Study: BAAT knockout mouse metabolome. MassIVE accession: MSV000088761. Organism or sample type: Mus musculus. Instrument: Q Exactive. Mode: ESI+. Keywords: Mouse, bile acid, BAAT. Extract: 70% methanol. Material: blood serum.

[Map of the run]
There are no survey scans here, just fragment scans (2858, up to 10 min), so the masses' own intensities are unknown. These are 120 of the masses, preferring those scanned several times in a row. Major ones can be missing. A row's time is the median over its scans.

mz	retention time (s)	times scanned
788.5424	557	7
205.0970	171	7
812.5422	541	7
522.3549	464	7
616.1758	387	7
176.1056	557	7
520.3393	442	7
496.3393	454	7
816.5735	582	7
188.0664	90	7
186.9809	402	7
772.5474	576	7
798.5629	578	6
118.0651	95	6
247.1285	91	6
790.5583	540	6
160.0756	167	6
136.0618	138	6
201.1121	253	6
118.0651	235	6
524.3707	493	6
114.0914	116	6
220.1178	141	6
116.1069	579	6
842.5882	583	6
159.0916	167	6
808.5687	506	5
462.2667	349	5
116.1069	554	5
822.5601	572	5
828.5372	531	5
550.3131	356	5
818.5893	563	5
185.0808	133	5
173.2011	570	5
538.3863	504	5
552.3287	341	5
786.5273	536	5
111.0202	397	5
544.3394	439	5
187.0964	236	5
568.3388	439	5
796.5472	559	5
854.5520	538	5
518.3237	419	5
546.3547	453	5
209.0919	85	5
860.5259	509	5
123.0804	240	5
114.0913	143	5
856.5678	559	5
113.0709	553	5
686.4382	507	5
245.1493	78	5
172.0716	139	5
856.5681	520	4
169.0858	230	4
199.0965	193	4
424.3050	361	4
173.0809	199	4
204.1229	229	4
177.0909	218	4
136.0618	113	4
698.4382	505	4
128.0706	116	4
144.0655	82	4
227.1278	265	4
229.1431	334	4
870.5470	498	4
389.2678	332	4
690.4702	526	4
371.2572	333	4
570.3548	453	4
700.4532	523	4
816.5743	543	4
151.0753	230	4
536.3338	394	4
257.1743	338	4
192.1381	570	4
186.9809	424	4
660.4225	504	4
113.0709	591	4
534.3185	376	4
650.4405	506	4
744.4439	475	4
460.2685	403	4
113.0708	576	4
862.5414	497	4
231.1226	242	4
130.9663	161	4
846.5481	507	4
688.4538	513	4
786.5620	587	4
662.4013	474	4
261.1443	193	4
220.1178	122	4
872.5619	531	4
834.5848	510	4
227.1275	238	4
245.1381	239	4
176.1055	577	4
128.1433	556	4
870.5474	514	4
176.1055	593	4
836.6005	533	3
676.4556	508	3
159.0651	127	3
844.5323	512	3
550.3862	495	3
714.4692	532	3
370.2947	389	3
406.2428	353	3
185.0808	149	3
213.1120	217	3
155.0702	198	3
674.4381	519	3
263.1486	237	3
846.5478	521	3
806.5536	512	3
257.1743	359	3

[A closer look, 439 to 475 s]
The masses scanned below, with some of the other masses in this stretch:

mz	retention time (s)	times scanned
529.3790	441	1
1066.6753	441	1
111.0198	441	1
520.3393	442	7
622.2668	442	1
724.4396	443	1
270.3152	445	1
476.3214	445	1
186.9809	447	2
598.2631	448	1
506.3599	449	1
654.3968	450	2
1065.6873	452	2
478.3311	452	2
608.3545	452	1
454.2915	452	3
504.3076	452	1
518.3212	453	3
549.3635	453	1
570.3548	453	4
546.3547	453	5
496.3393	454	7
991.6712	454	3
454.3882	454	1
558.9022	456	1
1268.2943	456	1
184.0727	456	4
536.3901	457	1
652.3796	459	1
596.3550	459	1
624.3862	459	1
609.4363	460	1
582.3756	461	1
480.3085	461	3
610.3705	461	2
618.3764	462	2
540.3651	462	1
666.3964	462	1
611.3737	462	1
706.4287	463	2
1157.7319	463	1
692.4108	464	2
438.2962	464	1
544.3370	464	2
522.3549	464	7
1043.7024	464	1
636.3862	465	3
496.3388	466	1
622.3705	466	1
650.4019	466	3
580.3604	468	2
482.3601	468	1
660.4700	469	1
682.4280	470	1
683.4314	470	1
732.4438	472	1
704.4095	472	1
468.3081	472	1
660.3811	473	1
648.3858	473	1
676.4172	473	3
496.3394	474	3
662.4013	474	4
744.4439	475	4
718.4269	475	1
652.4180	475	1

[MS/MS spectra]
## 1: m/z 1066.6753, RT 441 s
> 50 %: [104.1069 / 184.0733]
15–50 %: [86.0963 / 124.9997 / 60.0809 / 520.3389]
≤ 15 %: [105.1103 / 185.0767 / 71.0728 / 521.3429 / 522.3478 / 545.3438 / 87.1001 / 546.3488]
Small ions: 104.1069 C5H14NO+, 86.0963 C5H12N+, 60.0809 C3H10N+. Commonly read as 104.1069 (choline), though other structures fit.

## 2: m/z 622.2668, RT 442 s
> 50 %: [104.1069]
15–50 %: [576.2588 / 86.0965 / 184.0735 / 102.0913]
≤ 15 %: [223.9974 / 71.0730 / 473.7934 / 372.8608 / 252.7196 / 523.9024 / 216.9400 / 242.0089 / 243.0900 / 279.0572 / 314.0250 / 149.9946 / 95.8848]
Small ions: 104.1069 C5H14NO+, 102.0913 C5H12NO+, 86.0965 C5H12N+. Commonly read as 104.1069 (choline), though other structures fit.

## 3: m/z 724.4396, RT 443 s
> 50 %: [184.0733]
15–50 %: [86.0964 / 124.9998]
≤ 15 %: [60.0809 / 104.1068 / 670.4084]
Candidate ion formulas, none certain: C35H67NO12P+ 0.73; C40H63NNaO9+ 0.27. Top candidate: [M+H]+ of C35H66NO12P. If C35H67NO12P+: fragments: 670.4084 C35H61NO9P+, 184.0733 C5H15NO4P+, 124.9998 C2H6O4P+, 104.1068 C5H14NO+, 86.0964 C5H12N+, 60.0809 C3H10N+.

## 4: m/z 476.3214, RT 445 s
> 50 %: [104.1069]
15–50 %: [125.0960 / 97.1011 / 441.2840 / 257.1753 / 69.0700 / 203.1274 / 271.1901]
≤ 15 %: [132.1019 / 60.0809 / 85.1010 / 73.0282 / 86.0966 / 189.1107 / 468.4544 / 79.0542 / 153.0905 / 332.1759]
Ion formula C24H46NO8+; adduct and structure open. A better scan would help confirm this.
Peak formulas, by exact mass:
m/z 69.0700 C5H9+
m/z 73.0282 C3H5O2+
m/z 79.0542 C6H7+
m/z 85.1010 C6H13+
m/z 97.1011 C7H13+
m/z 125.0960 C8H13O+
m/z 153.0905 C9H13O2+
m/z 203.1274 C10H19O4+
m/z 257.1753 C14H25O4+
m/z 271.1901 C15H27O4+
m/z 441.2840 C24H41O7+ (H2O + NH3 lost)

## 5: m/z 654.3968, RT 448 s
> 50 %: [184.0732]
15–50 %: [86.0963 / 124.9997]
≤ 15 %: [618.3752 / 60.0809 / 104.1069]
Candidate ion formulas, none certain: C31H61NO11P+ 0.63; C36H57NNaO8+ 0.29. If C31H61NO11P+: assigned product ions: 618.3752 C31H57NO9P+, 184.0732 C5H15NO4P+, 124.9997 C2H6O4P+, 104.1069 C5H14NO+, 86.0963 C5H12N+, 60.0809 C3H10N+. Losses from the precursor: 2 H2O to 618.3752.

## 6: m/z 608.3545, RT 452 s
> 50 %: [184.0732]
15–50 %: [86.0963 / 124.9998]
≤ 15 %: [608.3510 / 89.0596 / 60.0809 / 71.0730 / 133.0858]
Best ion formula, uncertain: C27H56NNaO10P+. Another ion of the same compound would help confirm this.
Peak formulas, by exact mass:
m/z 60.0809 C3H10N+
m/z 86.0963 C5H12N+
m/z 89.0596 C4H9O2+
m/z 133.0858 C6H13O3+
m/z 608.3510 C27H56NNaO10P+ (precursor)

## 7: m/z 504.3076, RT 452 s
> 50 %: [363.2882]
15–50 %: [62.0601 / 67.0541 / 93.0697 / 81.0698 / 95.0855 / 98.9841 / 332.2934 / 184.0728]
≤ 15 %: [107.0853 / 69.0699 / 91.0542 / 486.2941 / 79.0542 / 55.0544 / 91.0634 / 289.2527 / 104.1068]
Ion formula C25H47NO7P+; adduct and structure open. Likely class: Glycerophospholipids.
Peak formulas, by exact mass:
m/z 55.0544 C4H7+
m/z 62.0601 C2H8NO+
m/z 67.0541 C5H7+
m/z 69.0699 C5H9+
m/z 79.0542 C6H7+
m/z 81.0698 C6H9+
m/z 91.0542 C7H7+
m/z 93.0697 C7H9+
m/z 95.0855 C7H11+
m/z 98.9841 H4O4P+
m/z 104.1068 C5H14NO+
m/z 107.0853 C8H11+
m/z 184.0728 C5H15NO4P+
m/z 289.2527 C20H33O+
m/z 332.2934 C22H38NO+
m/z 363.2882 C23H39O3+

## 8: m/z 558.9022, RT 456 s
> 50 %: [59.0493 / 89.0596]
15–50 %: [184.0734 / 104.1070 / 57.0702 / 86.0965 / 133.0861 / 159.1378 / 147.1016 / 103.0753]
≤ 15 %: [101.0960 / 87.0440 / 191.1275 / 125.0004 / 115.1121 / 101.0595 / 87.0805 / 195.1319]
Small ions: 159.1378 C9H19O2+, 147.1016 C7H15O3+, 133.0861 C6H13O3+, 115.1121 C7H15O+, 104.1070 C5H14NO+, 103.0753 C5H11O2+, 101.0960 C6H13O+, 101.0595 C5H9O2+, 89.0596 C4H9O2+, 87.0805 C5H11O+, 87.0440 C4H7O2+, 86.0965 C5H12N+, 59.0493 C3H7O+, 57.0702 C4H9+. Commonly read as 133.0861 (polyethylene glycol unit), 104.1070 (choline), 89.0596 (polyethylene glycol unit), though other structures fit.

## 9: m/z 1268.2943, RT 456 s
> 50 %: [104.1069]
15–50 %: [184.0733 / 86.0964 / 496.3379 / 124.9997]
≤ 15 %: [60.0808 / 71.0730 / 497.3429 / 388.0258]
Small ions: 104.1069 C5H14NO+, 86.0964 C5H12N+, 60.0808 C3H10N+. Commonly read as 104.1069 (choline), though other structures fit.

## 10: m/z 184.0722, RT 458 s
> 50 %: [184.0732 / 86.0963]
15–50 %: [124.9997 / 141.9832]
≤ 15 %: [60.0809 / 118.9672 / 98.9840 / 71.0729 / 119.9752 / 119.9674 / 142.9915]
Best structure, with high confidence: Phosphocholine, C[N+](C)(C)CCOP(=O)([O-])O (C5H15NO4P, [M]+).
Structure candidates for C5H14NO4P [M]+, most likely first:
Phosphocholine, C[N+](C)(C)CCOP(=O)([O-])O: 94%
none of these: 6%
Peak formulas, by exact mass:
m/z 60.0809 C3H10N+ protonated trimethylamine
m/z 86.0963 C5H12N+ (H3PO4 lost)
m/z 98.9840 H4O4P+ (C5H11N lost)
m/z 124.9997 C2H6O4P+ (C3H9N lost)
m/z 184.0732 C5H15NO4P+ (precursor)

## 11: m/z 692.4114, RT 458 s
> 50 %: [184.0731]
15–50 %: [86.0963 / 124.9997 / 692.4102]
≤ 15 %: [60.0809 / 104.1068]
Likely formula C34H62NO11P ([M+H]+, ion C34H63NO11P+).
Peak formulas, by exact mass:
m/z 60.0809 C3H10N+
m/z 86.0963 C5H12N+
m/z 104.1068 C5H14NO+
m/z 124.9997 C2H6O4P+
m/z 184.0731 C5H15NO4P+
m/z 692.4102 C34H63NO11P+ (precursor)

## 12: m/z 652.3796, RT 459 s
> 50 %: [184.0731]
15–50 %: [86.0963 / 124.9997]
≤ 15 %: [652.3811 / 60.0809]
Best ion formula, uncertain: C31H59NO11P+.
Peak formulas, by exact mass:
m/z 60.0809 C3H10N+
m/z 86.0963 C5H12N+
m/z 124.9997 C2H6O4P+
m/z 184.0731 C5H15NO4P+
m/z 652.3811 C31H59NO11P+ (precursor)

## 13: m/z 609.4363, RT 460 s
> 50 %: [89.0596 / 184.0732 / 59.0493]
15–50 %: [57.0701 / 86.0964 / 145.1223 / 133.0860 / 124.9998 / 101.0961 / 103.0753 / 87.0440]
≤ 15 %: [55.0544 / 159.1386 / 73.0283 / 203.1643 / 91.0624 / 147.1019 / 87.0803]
Small ions: 147.1019 C7H15O3+, 145.1223 C8H17O2+, 133.0860 C6H13O3+, 103.0753 C5H11O2+, 101.0961 C6H13O+, 89.0596 C4H9O2+, 87.0803 C5H11O+, 87.0440 C4H7O2+, 86.0964 C5H12N+, 73.0283 C3H5O2+, 59.0493 C3H7O+, 57.0701 C4H9+, 55.0544 C4H7+. Commonly read as 133.0860 (polyethylene glycol unit), 89.0596 (polyethylene glycol unit), though other structures fit.

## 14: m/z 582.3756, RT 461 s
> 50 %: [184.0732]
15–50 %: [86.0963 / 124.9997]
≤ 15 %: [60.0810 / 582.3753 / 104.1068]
A weak lead: PC 20:0;O, C28H57NO9P, [M]+.
Peak formulas, by exact mass:
m/z 60.0810 C3H10N+
m/z 86.0963 C5H12N+
m/z 104.1068 C5H14NO+
m/z 124.9997 C2H6O4P+
m/z 184.0732 C5H15NO4P+
m/z 582.3753 C28H57NO9P+ (precursor)

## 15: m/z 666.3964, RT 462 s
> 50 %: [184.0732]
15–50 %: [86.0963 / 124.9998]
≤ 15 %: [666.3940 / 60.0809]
Probably PC 24:2;O3, C32H60NO11P, as [M+H]+.
Peak formulas, by exact mass:
m/z 60.0809 C3H10N+
m/z 86.0963 C5H12N+
m/z 124.9998 C2H6O4P+
m/z 184.0732 C5H15NO4P+
m/z 666.3940 C32H61NO11P+ (precursor)

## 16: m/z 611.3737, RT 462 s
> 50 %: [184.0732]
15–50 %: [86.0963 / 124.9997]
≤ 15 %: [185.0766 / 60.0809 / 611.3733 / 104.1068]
Ion formula C29H57NO10P+; adduct and structure open. The selected precursor is its M+1 isotope peak.

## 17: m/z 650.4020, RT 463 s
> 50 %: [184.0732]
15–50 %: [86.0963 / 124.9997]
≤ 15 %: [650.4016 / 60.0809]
[M]+ of PC 24:2;O2, C32H61NO10P.
Peak formulas, by exact mass:
m/z 60.0809 C3H10N+
m/z 86.0963 C5H12N+
m/z 124.9997 C2H6O4P+
m/z 184.0732 C5H15NO4P+
m/z 650.4016 C32H61NO10P+ (precursor)

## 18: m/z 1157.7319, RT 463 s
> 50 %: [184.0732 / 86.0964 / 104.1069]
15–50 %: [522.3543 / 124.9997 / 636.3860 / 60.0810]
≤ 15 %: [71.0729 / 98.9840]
Small ions: 104.1069 C5H14NO+, 86.0964 C5H12N+, 60.0810 C3H10N+. Commonly read as 104.1069 (choline), though other structures fit.

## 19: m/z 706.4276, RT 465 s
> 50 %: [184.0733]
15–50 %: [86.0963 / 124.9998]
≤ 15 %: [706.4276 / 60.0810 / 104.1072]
Best ion formula, uncertain: C35H65NO11P+.
Peak formulas, by exact mass:
m/z 60.0810 C3H10N+
m/z 86.0963 C5H12N+
m/z 104.1072 C5H14NO+
m/z 124.9998 C2H6O4P+
m/z 184.0733 C5H15NO4P+
m/z 706.4276 C35H65NO11P+ (precursor)

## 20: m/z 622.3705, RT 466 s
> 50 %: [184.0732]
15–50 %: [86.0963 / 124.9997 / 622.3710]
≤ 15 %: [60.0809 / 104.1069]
Ion formula C30H57NO10P+; adduct and structure open.
Peak formulas, by exact mass:
m/z 60.0809 C3H10N+
m/z 86.0963 C5H12N+
m/z 104.1069 C5H14NO+
m/z 124.9997 C2H6O4P+
m/z 184.0732 C5H15NO4P+
m/z 622.3710 C30H57NO10P+ (precursor)

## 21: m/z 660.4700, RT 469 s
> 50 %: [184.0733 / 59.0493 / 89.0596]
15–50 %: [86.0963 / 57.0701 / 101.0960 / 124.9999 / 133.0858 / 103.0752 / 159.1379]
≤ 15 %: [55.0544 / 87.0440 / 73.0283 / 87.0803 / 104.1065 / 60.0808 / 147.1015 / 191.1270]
Small ions: 159.1379 C9H19O2+, 147.1015 C7H15O3+, 133.0858 C6H13O3+, 104.1065 C5H14NO+, 103.0752 C5H11O2+, 101.0960 C6H13O+, 89.0596 C4H9O2+, 87.0803 C5H11O+, 87.0440 C4H7O2+, 86.0963 C5H12N+, 73.0283 C3H5O2+, 60.0808 C3H10N+, 59.0493 C3H7O+, 57.0701 C4H9+, 55.0544 C4H7+. Commonly read as 133.0858 (polyethylene glycol unit), 89.0596 (polyethylene glycol unit), though other structures fit.

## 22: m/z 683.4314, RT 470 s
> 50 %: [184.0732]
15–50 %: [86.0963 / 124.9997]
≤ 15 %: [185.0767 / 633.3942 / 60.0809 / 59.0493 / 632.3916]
Small ions: 86.0963 C5H12N+, 60.0809 C3H10N+, 59.0493 C3H7O+.

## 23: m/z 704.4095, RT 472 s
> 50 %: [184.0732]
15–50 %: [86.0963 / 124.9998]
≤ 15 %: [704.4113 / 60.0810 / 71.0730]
Best ion formula, uncertain: C35H63NO11P+.
Peak formulas, by exact mass:
m/z 60.0810 C3H10N+
m/z 86.0963 C5H12N+
m/z 124.9998 C2H6O4P+
m/z 184.0732 C5H15NO4P+
m/z 704.4113 C35H63NO11P+ (precursor)

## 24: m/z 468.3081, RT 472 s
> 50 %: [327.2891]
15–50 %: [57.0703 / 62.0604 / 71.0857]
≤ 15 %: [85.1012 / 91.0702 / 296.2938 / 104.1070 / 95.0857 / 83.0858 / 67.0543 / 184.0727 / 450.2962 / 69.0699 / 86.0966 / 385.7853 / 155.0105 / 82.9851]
Ion formula C22H47NO7P+; adduct and structure open.
Peak formulas, by exact mass:
m/z 57.0703 C4H9+
m/z 62.0604 C2H8NO+
m/z 67.0543 C5H7+
m/z 69.0699 C5H9+
m/z 71.0857 C5H11+
m/z 83.0858 C6H11+
m/z 85.1012 C6H13+
m/z 86.0966 C5H12N+
m/z 95.0857 C7H11+
m/z 104.1070 C5H14NO+
m/z 155.0105 C3H8O5P+
m/z 184.0727 C5H15NO4P+
m/z 296.2938 C19H38NO+
m/z 327.2891 C20H39O3+
m/z 450.2962 C22H45NO6P+ (H2O lost)

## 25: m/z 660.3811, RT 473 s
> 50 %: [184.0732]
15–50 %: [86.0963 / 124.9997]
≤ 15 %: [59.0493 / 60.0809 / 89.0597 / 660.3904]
Best ion formula, uncertain: C31H60NNaO10P+.
Peak formulas, by exact mass:
m/z 59.0493 C3H7O+
m/z 60.0809 C3H10N+
m/z 86.0963 C5H12N+
m/z 89.0597 C4H9O2+
m/z 660.3904 C31H60NNaO10P+ (precursor)

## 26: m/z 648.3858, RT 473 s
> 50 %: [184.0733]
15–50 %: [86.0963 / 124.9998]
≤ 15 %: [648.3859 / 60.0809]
Likely formula C32H58NO10P ([M+H]+, ion C32H59NO10P+).
Peak formulas, by exact mass:
m/z 60.0809 C3H10N+
m/z 86.0963 C5H12N+
m/z 124.9998 C2H6O4P+
m/z 184.0733 C5H15NO4P+
m/z 648.3859 C32H59NO10P+ (precursor)

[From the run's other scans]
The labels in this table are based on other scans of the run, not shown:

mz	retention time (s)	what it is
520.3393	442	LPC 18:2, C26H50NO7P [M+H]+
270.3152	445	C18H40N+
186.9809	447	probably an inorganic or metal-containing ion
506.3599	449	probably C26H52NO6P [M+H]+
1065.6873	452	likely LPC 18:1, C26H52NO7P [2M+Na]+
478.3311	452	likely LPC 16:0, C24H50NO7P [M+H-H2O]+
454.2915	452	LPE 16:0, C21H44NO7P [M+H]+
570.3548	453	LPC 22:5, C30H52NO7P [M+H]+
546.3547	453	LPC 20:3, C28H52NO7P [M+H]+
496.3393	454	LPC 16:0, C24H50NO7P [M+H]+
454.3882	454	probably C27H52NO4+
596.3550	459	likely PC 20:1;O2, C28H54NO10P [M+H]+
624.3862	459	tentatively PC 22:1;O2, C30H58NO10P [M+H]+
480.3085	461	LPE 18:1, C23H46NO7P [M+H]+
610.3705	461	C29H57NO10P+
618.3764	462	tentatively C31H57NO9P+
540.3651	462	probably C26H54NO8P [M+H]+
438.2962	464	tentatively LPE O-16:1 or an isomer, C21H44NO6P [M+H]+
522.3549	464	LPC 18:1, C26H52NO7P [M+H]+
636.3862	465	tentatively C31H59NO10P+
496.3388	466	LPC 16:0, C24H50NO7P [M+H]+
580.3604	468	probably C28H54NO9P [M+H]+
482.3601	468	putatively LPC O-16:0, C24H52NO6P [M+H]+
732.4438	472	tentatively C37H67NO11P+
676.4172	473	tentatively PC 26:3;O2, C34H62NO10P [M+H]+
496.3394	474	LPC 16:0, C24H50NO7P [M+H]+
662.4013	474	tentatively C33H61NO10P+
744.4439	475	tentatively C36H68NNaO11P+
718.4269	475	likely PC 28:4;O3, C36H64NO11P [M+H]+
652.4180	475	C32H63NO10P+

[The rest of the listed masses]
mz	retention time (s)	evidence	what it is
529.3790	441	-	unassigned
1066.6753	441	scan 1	unassigned
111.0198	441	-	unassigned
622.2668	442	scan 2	unassigned
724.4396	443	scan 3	unassigned
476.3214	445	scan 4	probably C24H46NO8+
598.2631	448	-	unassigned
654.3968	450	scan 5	unassigned
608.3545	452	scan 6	tentatively C27H56NNaO10P+
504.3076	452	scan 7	C25H47NO7P+
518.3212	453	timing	probably [M+Na]+ of the molecule that gives 496.3393 (LPC 16:0)
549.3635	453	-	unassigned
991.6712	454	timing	probably [2M+H]+ of the molecule that gives 496.3393 (LPC 16:0)
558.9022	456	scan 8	unassigned
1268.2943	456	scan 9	unassigned
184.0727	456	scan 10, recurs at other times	Phosphocholine, C5H15NO4P [M]+ (perhaps background, or a peak's tail)
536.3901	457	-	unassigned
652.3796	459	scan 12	tentatively C31H59NO11P+
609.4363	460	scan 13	unassigned
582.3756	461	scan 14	tentatively PC 20:0;O, C28H57NO9P [M]+
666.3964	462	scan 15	likely PC 24:2;O3, C32H60NO11P [M+H]+
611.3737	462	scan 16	perhaps an isotope peak of C29H57NO10P+
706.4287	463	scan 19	tentatively C35H65NO11P+
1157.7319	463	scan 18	unassigned
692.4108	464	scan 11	probably C34H62NO11P [M+H]+
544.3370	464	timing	probably [M+Na]+ of the molecule that gives 522.3549 (LPC 18:1)
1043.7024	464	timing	probably [2M+H]+ of the molecule that gives 522.3549 (LPC 18:1)
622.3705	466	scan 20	C30H57NO10P+
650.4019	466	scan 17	PC 24:2;O2, C32H61NO10P [M]+
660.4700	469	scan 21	unassigned
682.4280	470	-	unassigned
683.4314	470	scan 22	unassigned
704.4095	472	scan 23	tentatively C35H63NO11P+
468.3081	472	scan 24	C22H47NO7P+
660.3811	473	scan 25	tentatively C31H60NNaO10P+
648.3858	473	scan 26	probably C32H58NO10P [M+H]+

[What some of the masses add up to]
- At 454 s, 3 masses probably come from one molecule, LPC 16:0 (C24H50NO7P): 496.3393 [M+H]+, 518.3212 [M+Na]+ and 991.6712 [2M+H]+.
- At 464 s, 3 masses probably come from one molecule, LPC 18:1 (C26H52NO7P): 522.3549 [M+H]+, 544.3370 [M+Na]+ and 1043.7024 [2M+H]+.